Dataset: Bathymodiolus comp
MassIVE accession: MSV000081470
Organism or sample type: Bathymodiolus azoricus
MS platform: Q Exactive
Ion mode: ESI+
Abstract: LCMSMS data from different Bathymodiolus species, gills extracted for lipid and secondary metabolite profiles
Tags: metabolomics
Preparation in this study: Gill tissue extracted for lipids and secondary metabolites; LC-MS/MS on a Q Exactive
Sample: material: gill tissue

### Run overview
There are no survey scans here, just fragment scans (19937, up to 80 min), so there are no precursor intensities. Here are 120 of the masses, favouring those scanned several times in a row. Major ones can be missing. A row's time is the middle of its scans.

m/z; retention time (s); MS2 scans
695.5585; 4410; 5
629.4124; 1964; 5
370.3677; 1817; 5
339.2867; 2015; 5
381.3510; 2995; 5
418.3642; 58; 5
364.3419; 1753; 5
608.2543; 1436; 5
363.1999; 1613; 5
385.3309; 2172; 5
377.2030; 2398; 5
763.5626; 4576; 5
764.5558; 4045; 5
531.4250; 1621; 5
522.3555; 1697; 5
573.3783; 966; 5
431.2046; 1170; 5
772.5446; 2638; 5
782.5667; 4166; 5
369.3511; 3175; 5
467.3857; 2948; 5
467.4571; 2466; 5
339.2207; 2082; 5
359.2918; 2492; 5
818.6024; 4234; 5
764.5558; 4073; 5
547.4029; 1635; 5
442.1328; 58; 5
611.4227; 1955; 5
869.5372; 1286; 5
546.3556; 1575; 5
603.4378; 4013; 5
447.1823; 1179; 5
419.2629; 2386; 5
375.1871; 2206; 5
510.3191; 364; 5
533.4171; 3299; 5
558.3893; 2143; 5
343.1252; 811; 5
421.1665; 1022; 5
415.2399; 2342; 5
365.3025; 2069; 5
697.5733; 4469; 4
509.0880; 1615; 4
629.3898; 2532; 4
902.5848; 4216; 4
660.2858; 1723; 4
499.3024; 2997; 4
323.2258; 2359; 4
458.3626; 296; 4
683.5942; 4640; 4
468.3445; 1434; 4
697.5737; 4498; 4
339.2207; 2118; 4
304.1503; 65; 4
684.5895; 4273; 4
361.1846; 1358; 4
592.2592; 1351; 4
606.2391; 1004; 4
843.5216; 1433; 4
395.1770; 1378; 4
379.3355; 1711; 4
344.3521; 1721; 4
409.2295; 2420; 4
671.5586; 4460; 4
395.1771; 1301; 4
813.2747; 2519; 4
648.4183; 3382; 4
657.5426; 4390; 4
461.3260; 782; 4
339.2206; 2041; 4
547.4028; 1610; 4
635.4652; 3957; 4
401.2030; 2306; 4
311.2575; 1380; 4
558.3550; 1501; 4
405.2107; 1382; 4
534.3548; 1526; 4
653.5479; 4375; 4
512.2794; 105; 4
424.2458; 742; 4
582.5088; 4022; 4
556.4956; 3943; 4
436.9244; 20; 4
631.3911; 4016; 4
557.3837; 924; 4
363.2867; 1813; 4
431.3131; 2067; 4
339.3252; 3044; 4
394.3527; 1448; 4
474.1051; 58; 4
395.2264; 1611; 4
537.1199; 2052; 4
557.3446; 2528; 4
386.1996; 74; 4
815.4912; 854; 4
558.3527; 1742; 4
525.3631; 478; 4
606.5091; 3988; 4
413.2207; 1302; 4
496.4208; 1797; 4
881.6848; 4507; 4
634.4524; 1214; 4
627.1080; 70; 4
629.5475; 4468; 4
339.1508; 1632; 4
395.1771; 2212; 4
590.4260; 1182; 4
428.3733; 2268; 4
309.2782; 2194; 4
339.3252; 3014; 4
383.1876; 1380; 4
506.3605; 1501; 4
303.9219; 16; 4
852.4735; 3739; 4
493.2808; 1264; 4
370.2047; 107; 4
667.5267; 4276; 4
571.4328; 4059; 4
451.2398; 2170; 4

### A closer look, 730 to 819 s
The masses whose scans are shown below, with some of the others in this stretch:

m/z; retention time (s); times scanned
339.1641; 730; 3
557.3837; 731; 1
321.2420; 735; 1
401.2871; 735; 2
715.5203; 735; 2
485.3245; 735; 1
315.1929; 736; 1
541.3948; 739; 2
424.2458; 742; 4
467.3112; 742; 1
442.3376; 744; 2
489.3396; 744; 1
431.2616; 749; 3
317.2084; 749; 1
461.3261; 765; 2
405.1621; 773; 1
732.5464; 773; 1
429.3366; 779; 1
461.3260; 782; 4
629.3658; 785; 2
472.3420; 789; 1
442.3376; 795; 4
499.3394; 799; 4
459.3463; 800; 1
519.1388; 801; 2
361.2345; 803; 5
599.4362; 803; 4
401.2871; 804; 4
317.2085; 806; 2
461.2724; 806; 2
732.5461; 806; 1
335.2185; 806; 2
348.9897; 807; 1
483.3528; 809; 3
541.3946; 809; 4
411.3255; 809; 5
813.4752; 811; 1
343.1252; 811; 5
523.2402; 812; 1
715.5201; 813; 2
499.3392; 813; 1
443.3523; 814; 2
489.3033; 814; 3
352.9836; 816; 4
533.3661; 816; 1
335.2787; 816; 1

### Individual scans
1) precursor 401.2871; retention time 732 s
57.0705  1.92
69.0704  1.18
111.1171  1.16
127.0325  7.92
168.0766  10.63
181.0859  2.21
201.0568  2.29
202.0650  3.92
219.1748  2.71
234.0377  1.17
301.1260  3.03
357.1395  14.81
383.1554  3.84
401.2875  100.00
Ion formula probably C18H37N6O4+. This spectrum alone may not be enough to confirm it.

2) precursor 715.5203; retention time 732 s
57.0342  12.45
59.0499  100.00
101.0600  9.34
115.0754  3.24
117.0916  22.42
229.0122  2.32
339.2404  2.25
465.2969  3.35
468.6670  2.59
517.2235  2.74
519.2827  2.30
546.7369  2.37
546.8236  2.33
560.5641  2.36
Likely PPG (12), CC(O)COC(C)COC(C)COC(C)COC(C)COC(C)COC(C)COC(C)COC(C)COC(C)COC(C)COC(C)CO (C36H74O13, [M+H]+). Confidence 0.89.
Ranked candidates for C36H74O13 [M+H]+: PPG (12), CC(O)COC(C)COC(C)COC(C)COC(C)COC(C)COC(C)COC(C)COC(C)COC(C)COC(C)COC(C)CO: 89%; none of these: 11%
Annotated peaks: m/z 57.0342 C3H5O+; m/z 59.0499 C3H7O+; m/z 101.0600 C5H9O2+; m/z 117.0916 C6H13O2+

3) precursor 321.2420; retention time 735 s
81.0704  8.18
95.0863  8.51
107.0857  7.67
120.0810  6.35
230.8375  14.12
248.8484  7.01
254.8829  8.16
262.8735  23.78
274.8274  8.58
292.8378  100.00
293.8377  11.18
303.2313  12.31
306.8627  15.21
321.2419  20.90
Neutral losses: H2O to 303.2313. By mass alone: 120.0810 C8H10N+, 107.0857 C8H11+, 95.0863 C7H11+, 81.0704 C6H9+. Formula: undetermined. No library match.

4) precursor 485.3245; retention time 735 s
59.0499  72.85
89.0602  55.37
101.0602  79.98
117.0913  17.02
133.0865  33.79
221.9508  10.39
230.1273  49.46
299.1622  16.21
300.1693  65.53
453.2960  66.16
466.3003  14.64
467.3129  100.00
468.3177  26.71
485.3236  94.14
Formula candidates: C23H50O8P+, score 0.63. Top candidate: [M+H]+ of C23H49O8P. Assuming C23H50O8P+: assigned ions: 467.3129 C23H48O7P+, 299.1622 C12H28O6P+, 133.0865 C6H13O3+, 117.0913 C6H13O2+, 101.0602 C5H9O2+, 89.0602 C4H9O2+, 59.0499 C3H7O+. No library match.

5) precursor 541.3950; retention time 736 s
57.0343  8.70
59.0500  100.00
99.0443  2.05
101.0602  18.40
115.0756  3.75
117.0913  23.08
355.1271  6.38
Likely PPG (9), CC(O)COC(C)COC(C)COC(C)COC(C)COC(C)COC(C)COC(C)COC(C)CO (C27H56O10, [M+H]+). Confidence 0.71.
Ranked candidates for C27H56O10 [M+H]+: PPG (9), CC(O)COC(C)COC(C)COC(C)COC(C)COC(C)COC(C)COC(C)COC(C)CO: 71%; none of these: 29%
Annotated peaks: m/z 57.0343 C3H5O+; m/z 59.0500 C3H7O+; m/z 101.0602 C5H9O2+; m/z 117.0913 C6H13O2+

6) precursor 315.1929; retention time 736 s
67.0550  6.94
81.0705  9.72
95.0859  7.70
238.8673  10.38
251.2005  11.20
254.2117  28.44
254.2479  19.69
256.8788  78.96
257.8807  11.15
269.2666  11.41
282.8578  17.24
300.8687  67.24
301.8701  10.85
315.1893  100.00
By mass alone: 95.0859 C7H11+, 81.0705 C6H9+, 67.0550 C5H7+. Formula: undetermined. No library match.

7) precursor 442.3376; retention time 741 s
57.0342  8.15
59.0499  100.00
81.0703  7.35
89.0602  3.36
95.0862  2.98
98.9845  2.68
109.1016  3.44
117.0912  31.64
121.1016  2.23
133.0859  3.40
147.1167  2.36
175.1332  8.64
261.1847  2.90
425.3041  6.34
Likely PPG (7), CC(O)COC(C)COC(C)COC(C)COC(C)COC(C)COC(C)CO (C21H44O8, [M+NH4]+). Confidence 0.83.
Ranked candidates for C21H44O8 [M+NH4]+: PPG (7), CC(O)COC(C)COC(C)COC(C)COC(C)COC(C)COC(C)CO: 83%; CC(O)COCC(C)OCC(C)OCC(C)OCC(C)OCC(C)OCC(C)O: 3%; none of these: 14%
Annotated peaks: m/z 57.0342 C3H5O+; m/z 59.0499 C3H7O+; m/z 81.0703 C6H9+; m/z 117.0912 C6H13O2+; m/z 175.1332 C9H19O3+

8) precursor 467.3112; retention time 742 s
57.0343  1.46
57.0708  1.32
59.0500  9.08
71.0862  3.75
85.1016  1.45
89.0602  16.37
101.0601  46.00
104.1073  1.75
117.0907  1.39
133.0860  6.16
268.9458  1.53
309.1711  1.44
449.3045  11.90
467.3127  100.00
By mass alone: 133.0860 C6H13O3+, 101.0601 C5H9O2+, 89.0602 C4H9O2+, 71.0862 C5H11+. Commonly read as 89.0602 (polyethylene glycol unit), though other structures fit. Formula candidates: C23H48O7P+, score 0.34. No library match.

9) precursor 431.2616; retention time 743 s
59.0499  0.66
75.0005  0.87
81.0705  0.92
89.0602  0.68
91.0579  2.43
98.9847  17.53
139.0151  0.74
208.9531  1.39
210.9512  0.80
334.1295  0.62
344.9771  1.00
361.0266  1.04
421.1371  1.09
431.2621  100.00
Ion formula probably C20H40NaO8+. Another ion of the same compound would help confirm this. Confidence 0.89.
Annotated peaks: m/z 81.0705 C6H9+; m/z 431.2621 C20H40NaO8+ precursor

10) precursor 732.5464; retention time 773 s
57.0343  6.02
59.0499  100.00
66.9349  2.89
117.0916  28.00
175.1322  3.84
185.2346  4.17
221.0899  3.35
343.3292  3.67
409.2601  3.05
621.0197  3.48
[M+NH4]+ of C36H74O13: PPG (12), CC(O)COC(C)COC(C)COC(C)COC(C)COC(C)COC(C)COC(C)COC(C)COC(C)COC(C)COC(C)CO. Confidence 0.93.
Ranked candidates for C36H74O13 [M+NH4]+: PPG (12), CC(O)COC(C)COC(C)COC(C)COC(C)COC(C)COC(C)COC(C)COC(C)COC(C)COC(C)COC(C)CO: 93%; none of these: 7%
Annotated peaks: m/z 57.0343 C3H5O+; m/z 59.0499 C3H7O+; m/z 117.0916 C6H13O2+

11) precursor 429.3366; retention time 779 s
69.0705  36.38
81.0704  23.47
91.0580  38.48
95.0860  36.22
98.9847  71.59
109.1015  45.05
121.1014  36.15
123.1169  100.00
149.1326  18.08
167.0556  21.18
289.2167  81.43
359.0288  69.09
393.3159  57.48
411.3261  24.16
Likely formula C28H44O3 ([M+H]+, ion C28H45O3+). Confidence 0.76.
Ranked candidates for C28H44O3 [M+H]+: 1alpha,25-dihydroxyvitamin D2, C=C1C(=CC=C2CCCC3(C)C2CCC3C(C)C=CC(C)C(C)(C)O)CC(O)CC1O: 6%; C=C1CCC(O)CC1=CC=C1CCCC2(C)C1CCC2C(C)C=CC(C)(O)C(C)(C)O: 4%; C=C1C(=CC=C2CCCC3(C)C2CCC3C(C)C=CCCC(C)(C)O)CC(O)CC1O: 3%; none of these: 87%
Annotated peaks: m/z 69.0705 C5H9+; m/z 81.0704 C6H9+; m/z 95.0860 C7H11+; m/z 109.1015 C8H13+; m/z 121.1014 C9H13+; m/z 123.1169 C9H15+; m/z 149.1326 C11H17+; m/z 289.2167 C19H29O2+ (C9H16O lost); m/z 393.3159 C28H41O+ (2 H2O lost); m/z 411.3261 C28H43O2+ (H2O lost)

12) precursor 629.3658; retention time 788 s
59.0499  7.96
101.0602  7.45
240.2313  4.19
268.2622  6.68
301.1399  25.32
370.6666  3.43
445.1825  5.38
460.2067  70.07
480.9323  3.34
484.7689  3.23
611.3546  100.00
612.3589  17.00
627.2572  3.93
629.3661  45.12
By mass alone: 101.0602 C5H9O2+, 59.0499 C3H7O+. Formula candidates: C31H53N2O11+, score 0.24. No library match.

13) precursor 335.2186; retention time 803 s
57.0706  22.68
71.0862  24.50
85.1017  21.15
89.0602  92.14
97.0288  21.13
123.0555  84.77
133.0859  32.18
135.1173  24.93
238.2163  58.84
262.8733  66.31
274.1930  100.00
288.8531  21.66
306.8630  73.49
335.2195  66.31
Ion formula probably C18H32NaO4+. This spectrum alone may not be enough to confirm it.

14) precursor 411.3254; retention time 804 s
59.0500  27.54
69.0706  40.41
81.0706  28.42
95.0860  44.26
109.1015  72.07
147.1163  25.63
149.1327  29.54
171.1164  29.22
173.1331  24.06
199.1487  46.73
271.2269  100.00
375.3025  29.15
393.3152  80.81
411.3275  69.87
Ion formula probably C28H43O2+. Confidence 0.86.
Annotated peaks: m/z 59.0500 C3H7O+; m/z 69.0706 C5H9+; m/z 81.0706 C6H9+; m/z 95.0860 C7H11+; m/z 109.1015 C8H13+; m/z 147.1163 C11H15+; m/z 149.1327 C11H17+; m/z 171.1164 C13H15+; m/z 173.1331 C13H17+; m/z 199.1487 C15H19+; m/z 393.3152 C28H41O+ (H2O lost); m/z 411.3275 C28H43O2+ precursor

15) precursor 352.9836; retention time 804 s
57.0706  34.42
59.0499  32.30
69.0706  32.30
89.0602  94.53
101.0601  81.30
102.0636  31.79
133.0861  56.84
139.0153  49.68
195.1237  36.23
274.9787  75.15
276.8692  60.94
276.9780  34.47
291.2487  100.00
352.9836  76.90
By mass alone: 133.0861 C6H13O3+, 101.0601 C5H9O2+, 89.0602 C4H9O2+, 69.0706 C5H9+, 59.0499 C3H7O+, 57.0706 C4H9+. Commonly read as 133.0861 (polyethylene glycol unit), 89.0602 (polyethylene glycol unit), though other structures fit. Formula: undetermined. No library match.

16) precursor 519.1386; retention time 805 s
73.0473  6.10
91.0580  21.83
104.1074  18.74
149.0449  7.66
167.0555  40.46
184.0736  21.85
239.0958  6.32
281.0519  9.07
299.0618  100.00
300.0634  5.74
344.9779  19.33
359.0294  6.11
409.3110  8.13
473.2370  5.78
Likely siloxane background ion. Confidence 0.95.

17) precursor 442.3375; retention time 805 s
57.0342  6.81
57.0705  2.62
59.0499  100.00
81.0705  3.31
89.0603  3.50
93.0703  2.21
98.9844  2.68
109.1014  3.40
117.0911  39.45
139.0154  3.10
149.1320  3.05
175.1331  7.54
Likely PPG (7), CC(O)COC(C)COC(C)COC(C)COC(C)COC(C)COC(C)CO (C21H44O8, [M+NH4]+). Confidence 0.83.
Ranked candidates for C21H44O8 [M+NH4]+: PPG (7), CC(O)COC(C)COC(C)COC(C)COC(C)COC(C)COC(C)CO: 83%; CC(O)COCC(C)OCC(C)OCC(C)OCC(C)OCC(C)OCC(C)O: 3%; none of these: 14%
Annotated peaks: m/z 57.0342 C3H5O+; m/z 59.0499 C3H7O+; m/z 117.0911 C6H13O2+; m/z 175.1331 C9H19O3+

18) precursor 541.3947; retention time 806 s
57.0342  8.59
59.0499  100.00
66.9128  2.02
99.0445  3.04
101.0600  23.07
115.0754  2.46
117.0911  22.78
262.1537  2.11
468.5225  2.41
Likely PPG (9), CC(O)COC(C)COC(C)COC(C)COC(C)COC(C)COC(C)COC(C)COC(C)CO (C27H56O10, [M+H]+). Confidence 0.71.
Ranked candidates for C27H56O10 [M+H]+: PPG (9), CC(O)COC(C)COC(C)COC(C)COC(C)COC(C)COC(C)COC(C)COC(C)CO: 71%; none of these: 29%
Annotated peaks: m/z 57.0342 C3H5O+; m/z 59.0499 C3H7O+; m/z 101.0600 C5H9O2+; m/z 117.0911 C6H13O2+

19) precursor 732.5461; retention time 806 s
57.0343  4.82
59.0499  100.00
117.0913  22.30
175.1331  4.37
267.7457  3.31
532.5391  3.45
[M+NH4]+ of C36H74O13: PPG (12), CC(O)COC(C)COC(C)COC(C)COC(C)COC(C)COC(C)COC(C)COC(C)COC(C)COC(C)COC(C)CO. Confidence 0.94.
Ranked candidates for C36H74O13 [M+NH4]+: PPG (12), CC(O)COC(C)COC(C)COC(C)COC(C)COC(C)COC(C)COC(C)COC(C)COC(C)COC(C)COC(C)CO: 94%; none of these: 6%
Annotated peaks: m/z 57.0343 C3H5O+; m/z 59.0499 C3H7O+; m/z 117.0913 C6H13O2+; m/z 175.1331 C9H19O3+

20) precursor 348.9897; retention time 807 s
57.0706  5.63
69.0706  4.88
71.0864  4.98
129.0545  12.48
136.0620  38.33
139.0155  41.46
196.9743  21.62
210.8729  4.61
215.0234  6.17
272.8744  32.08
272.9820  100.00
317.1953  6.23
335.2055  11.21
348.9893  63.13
[M+Na]+ of C9H18Cl3O4P; probably Tris(1-chloro-2-propyl)phosphate, CC(CCl)OP(=O)(OC(C)CCl)OC(C)CCl or a near isomer.

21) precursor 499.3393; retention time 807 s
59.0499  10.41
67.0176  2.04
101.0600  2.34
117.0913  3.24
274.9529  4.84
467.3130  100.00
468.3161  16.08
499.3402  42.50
Likely formula C29H48O5 ([M+Na]+, ion C29H48NaO5+). Confidence 0.73.
Annotated peaks: m/z 59.0499 C3H7O+; m/z 467.3130 C28H44NaO4+ (CH4O lost); m/z 499.3402 C29H48NaO5+ precursor

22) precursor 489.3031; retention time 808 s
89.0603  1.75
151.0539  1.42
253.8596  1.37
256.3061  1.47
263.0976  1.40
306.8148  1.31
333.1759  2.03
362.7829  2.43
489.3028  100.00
Composition C23H46NaO9+; not identified further. Another ion of the same compound would help confirm this.

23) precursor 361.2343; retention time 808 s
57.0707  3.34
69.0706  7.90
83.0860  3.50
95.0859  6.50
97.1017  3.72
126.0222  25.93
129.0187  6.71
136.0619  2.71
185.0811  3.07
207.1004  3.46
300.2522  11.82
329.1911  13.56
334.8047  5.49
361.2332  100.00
By mass alone: 136.0619 C5H6N5+, 129.0187 C5H5O4+, 97.1017 C7H13+, 95.0859 C7H11+, 83.0860 C6H11+, 69.0706 C5H9+, 57.0707 C4H9+. Formula: undetermined. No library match.

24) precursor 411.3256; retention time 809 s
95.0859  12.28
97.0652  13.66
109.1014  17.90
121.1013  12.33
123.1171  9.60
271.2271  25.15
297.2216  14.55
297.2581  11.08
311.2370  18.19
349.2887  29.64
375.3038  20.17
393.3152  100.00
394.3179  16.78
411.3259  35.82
Composition C28H43O2+; not identified further. Confidence 0.99.
Annotated peaks: m/z 95.0859 C7H11+; m/z 97.0652 C6H9O+; m/z 109.1014 C8H13+; m/z 121.1013 C9H13+; m/z 123.1171 C9H15+; m/z 297.2216 C21H29O+ (C7H14O lost); m/z 297.2581 C22H33+ (C6H10O2 lost); m/z 311.2370 C22H31O+ (C6H12O lost); m/z 349.2887 C26H37+ (C2H6O2 lost); m/z 393.3152 C28H41O+ (H2O lost); m/z 411.3259 C28H43O2+ precursor

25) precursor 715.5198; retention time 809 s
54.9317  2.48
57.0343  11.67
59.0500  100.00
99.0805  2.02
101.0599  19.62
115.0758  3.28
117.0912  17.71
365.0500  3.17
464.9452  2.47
Likely PPG (12), CC(O)COC(C)COC(C)COC(C)COC(C)COC(C)COC(C)COC(C)COC(C)COC(C)COC(C)COC(C)CO (C36H74O13, [M+H]+). Confidence 0.90.
Ranked candidates for C36H74O13 [M+H]+: PPG (12), CC(O)COC(C)COC(C)COC(C)COC(C)COC(C)COC(C)COC(C)COC(C)COC(C)COC(C)COC(C)CO: 90%; none of these: 10%
Annotated peaks: m/z 57.0343 C3H5O+; m/z 59.0500 C3H7O+; m/z 101.0599 C5H9O2+; m/z 117.0912 C6H13O2+

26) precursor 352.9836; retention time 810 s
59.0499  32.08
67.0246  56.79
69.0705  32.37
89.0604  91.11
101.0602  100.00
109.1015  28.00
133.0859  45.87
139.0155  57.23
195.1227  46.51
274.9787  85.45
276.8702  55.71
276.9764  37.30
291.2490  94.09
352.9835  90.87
By mass alone: 133.0859 C6H13O3+, 109.1015 C8H13+, 101.0602 C5H9O2+, 89.0604 C4H9O2+, 69.0705 C5H9+. Commonly read as 133.0859 (polyethylene glycol unit), 89.0604 (polyethylene glycol unit), though other structures fit. Formula: undetermined. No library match.

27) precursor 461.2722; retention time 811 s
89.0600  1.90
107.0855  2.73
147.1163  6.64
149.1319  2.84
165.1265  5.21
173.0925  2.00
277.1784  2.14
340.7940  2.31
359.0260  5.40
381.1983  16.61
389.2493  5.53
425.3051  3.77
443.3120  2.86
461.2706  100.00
By mass alone: 173.0925 C7H13N2O3+, 107.0855 C8H11+, 89.0600 C4H9O2+. Formula: undetermined. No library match.

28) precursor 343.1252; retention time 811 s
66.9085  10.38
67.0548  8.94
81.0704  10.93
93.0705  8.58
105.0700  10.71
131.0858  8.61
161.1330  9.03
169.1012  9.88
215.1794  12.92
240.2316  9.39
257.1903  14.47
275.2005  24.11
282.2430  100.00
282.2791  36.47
By mass alone: 161.1330 C12H17+, 131.0858 C10H11+, 105.0700 C8H9+, 93.0705 C7H9+, 81.0704 C6H9+, 67.0548 C5H7+. Formula: undetermined. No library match.

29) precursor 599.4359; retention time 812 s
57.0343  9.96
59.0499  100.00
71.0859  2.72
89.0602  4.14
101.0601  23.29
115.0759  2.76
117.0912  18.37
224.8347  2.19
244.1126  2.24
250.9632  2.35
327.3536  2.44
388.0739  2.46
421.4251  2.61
Tentatively CC(O)COC(C)COC(C)COC(C)COC(C)COCC(C)OCC(C)OCC(C)OCC(C)OCC(C)O or a related isomer (C30H62O11, [M+H]+). Confidence 0.52.
Annotated peaks: m/z 57.0343 C3H5O+; m/z 59.0499 C3H7O+; m/z 89.0602 C4H9O2+; m/z 101.0601 C5H9O2+; m/z 117.0912 C6H13O2+

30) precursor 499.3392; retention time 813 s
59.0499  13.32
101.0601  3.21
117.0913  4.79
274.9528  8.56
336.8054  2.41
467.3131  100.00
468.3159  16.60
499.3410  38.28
Likely formula C29H48O5 ([M+Na]+, ion C29H48NaO5+). Confidence 0.73.
Annotated peaks: m/z 59.0499 C3H7O+; m/z 117.0913 C6H13O2+; m/z 467.3131 C28H44NaO4+ (CH4O lost); m/z 499.3410 C29H48NaO5+ precursor

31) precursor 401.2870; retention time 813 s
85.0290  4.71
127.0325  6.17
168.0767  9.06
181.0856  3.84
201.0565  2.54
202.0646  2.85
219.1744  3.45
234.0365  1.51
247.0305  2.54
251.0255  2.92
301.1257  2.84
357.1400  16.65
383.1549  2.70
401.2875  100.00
By mass alone: 168.0767 C7H10N3O2+, 85.0290 C4H5O2+. Formula: undetermined. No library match.

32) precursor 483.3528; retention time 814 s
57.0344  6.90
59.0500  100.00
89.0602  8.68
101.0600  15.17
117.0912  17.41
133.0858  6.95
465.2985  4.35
[M+H]+ of C24H50O9; best candidate, uncertain: PPG (8), CC(O)COC(C)COC(C)COC(C)COC(C)COC(C)COC(C)COC(C)CO. Confidence 0.58. Likely class: Organooxygen compounds.
Ranked candidates for C24H50O9 [M+H]+: PPG (8), CC(O)COC(C)COC(C)COC(C)COC(C)COC(C)COC(C)COC(C)CO: 58%; none of these: 42%
Annotated peaks: m/z 57.0344 C3H5O+; m/z 59.0500 C3H7O+; m/z 89.0602 C4H9O2+; m/z 101.0600 C5H9O2+; m/z 117.0912 C6H13O2+; m/z 133.0858 C6H13O3+

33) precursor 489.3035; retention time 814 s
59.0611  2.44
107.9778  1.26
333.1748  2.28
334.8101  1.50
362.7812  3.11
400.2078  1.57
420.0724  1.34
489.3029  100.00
Composition C23H46NaO9+; not identified further. Another ion of the same compound would help confirm this.

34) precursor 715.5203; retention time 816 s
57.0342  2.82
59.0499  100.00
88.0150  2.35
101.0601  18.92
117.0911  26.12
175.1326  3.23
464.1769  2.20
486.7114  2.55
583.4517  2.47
Likely PPG (12), CC(O)COC(C)COC(C)COC(C)COC(C)COC(C)COC(C)COC(C)COC(C)COC(C)COC(C)COC(C)CO (C36H74O13, [M+H]+). Confidence 0.89.
Ranked candidates for C36H74O13 [M+H]+: PPG (12), CC(O)COC(C)COC(C)COC(C)COC(C)COC(C)COC(C)COC(C)COC(C)COC(C)COC(C)COC(C)CO: 89%; none of these: 11%
Annotated peaks: m/z 59.0499 C3H7O+; m/z 101.0601 C5H9O2+; m/z 117.0911 C6H13O2+

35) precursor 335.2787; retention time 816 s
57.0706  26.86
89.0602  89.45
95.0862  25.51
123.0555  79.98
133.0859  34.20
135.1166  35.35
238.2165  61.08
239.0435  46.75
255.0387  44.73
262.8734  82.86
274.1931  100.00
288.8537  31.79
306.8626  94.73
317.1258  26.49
Ion formula probably C18H39O5+. Some main peaks are unassigned, so the spectrum may be mixed.

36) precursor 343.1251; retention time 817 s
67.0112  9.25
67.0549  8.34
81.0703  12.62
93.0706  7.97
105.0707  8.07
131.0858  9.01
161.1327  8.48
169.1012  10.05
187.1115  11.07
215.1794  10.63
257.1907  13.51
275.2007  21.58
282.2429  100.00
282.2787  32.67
By mass alone: 161.1327 C12H17+, 131.0858 C10H11+, 105.0707 C8H9+, 93.0706 C7H9+, 81.0703 C6H9+, 67.0549 C5H7+. Formula: undetermined. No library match.

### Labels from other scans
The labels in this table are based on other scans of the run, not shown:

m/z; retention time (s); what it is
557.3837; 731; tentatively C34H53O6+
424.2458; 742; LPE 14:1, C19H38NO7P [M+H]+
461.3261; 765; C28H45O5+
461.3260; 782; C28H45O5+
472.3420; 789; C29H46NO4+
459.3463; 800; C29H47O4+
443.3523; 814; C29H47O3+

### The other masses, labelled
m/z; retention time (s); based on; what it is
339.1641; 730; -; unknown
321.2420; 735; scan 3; unknown
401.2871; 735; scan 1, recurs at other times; tentatively C18H37N6O4+ (perhaps background, or a peak's tail)
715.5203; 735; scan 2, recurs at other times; likely PPG (12), C36H74O13 [M+H]+, usually a lab contaminant (perhaps background, or a peak's tail)
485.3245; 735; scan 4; unknown
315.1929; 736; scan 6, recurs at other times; unknown (perhaps background, or a peak's tail)
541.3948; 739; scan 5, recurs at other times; likely PPG (9), C27H56O10 [M+H]+, usually a lab contaminant (perhaps background, or a peak's tail)
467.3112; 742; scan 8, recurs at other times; unknown (perhaps background, or a peak's tail)
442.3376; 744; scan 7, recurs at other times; likely PPG (7), C21H44O8 [M+NH4]+, usually a lab contaminant (perhaps background, or a peak's tail)
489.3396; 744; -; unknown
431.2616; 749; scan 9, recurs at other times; tentatively C20H40NaO8+ (perhaps background, or a peak's tail)
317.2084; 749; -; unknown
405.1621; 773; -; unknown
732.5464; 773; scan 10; PPG (12), C36H74O13 [M+NH4]+, usually a lab contaminant
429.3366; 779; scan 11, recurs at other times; probably C28H44O3 [M+H]+ (perhaps background, or a peak's tail)
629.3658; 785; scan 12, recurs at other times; unknown (perhaps background, or a peak's tail)
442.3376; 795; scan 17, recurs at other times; likely PPG (7), C21H44O8 [M+NH4]+, usually a lab contaminant (perhaps background, or a peak's tail)
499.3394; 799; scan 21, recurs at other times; probably C29H48O5 [M+Na]+ (perhaps background, or a peak's tail)
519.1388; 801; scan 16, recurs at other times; probably a siloxane background ion (perhaps background, or a peak's tail)
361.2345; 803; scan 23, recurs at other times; unknown (perhaps background, or a peak's tail)
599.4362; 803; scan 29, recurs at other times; tentatively CC(O)COC(C)COC(C)COC(C)COC(C)COCC(C)OCC(C)OCC(C)OCC(C)OCC(C)O or an isomer, C30H62O11 [M+H]+, usually a lab contaminant (perhaps background, or a peak's tail)
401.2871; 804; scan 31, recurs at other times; unknown (perhaps background, or a peak's tail)
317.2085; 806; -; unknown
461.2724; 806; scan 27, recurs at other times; unknown (perhaps background, or a peak's tail)
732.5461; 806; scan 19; PPG (12), C36H74O13 [M+NH4]+, usually a lab contaminant
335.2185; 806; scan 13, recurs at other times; tentatively C18H32NaO4+ (perhaps background, or a peak's tail)
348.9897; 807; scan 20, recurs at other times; likely Tris(1-chloro-2-propyl)phosphate or an isomer, C9H18Cl3O4P [M+Na]+, usually a lab contaminant (perhaps background, or a peak's tail)
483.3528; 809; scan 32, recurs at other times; tentatively PPG (8), C24H50O9 [M+H]+, usually a lab contaminant (perhaps background, or a peak's tail)
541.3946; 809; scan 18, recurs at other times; likely PPG (9), C27H56O10 [M+H]+, usually a lab contaminant (perhaps background, or a peak's tail)
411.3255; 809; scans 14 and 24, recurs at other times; tentatively C28H43O2+ (perhaps background, or a peak's tail)
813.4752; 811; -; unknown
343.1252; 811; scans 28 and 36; unknown
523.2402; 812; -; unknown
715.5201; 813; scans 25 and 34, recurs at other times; likely PPG (12), C36H74O13 [M+H]+, usually a lab contaminant (perhaps background, or a peak's tail)
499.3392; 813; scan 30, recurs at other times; probably C29H48O5 [M+Na]+ (perhaps background, or a peak's tail)
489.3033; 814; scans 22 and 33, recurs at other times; probably C23H46NaO9+ (perhaps background, or a peak's tail)
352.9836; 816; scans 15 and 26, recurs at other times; unknown (perhaps background, or a peak's tail)
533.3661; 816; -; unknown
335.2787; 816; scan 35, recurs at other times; tentatively C18H39O5+ (the spectrum may be mixed) (perhaps background, or a peak's tail)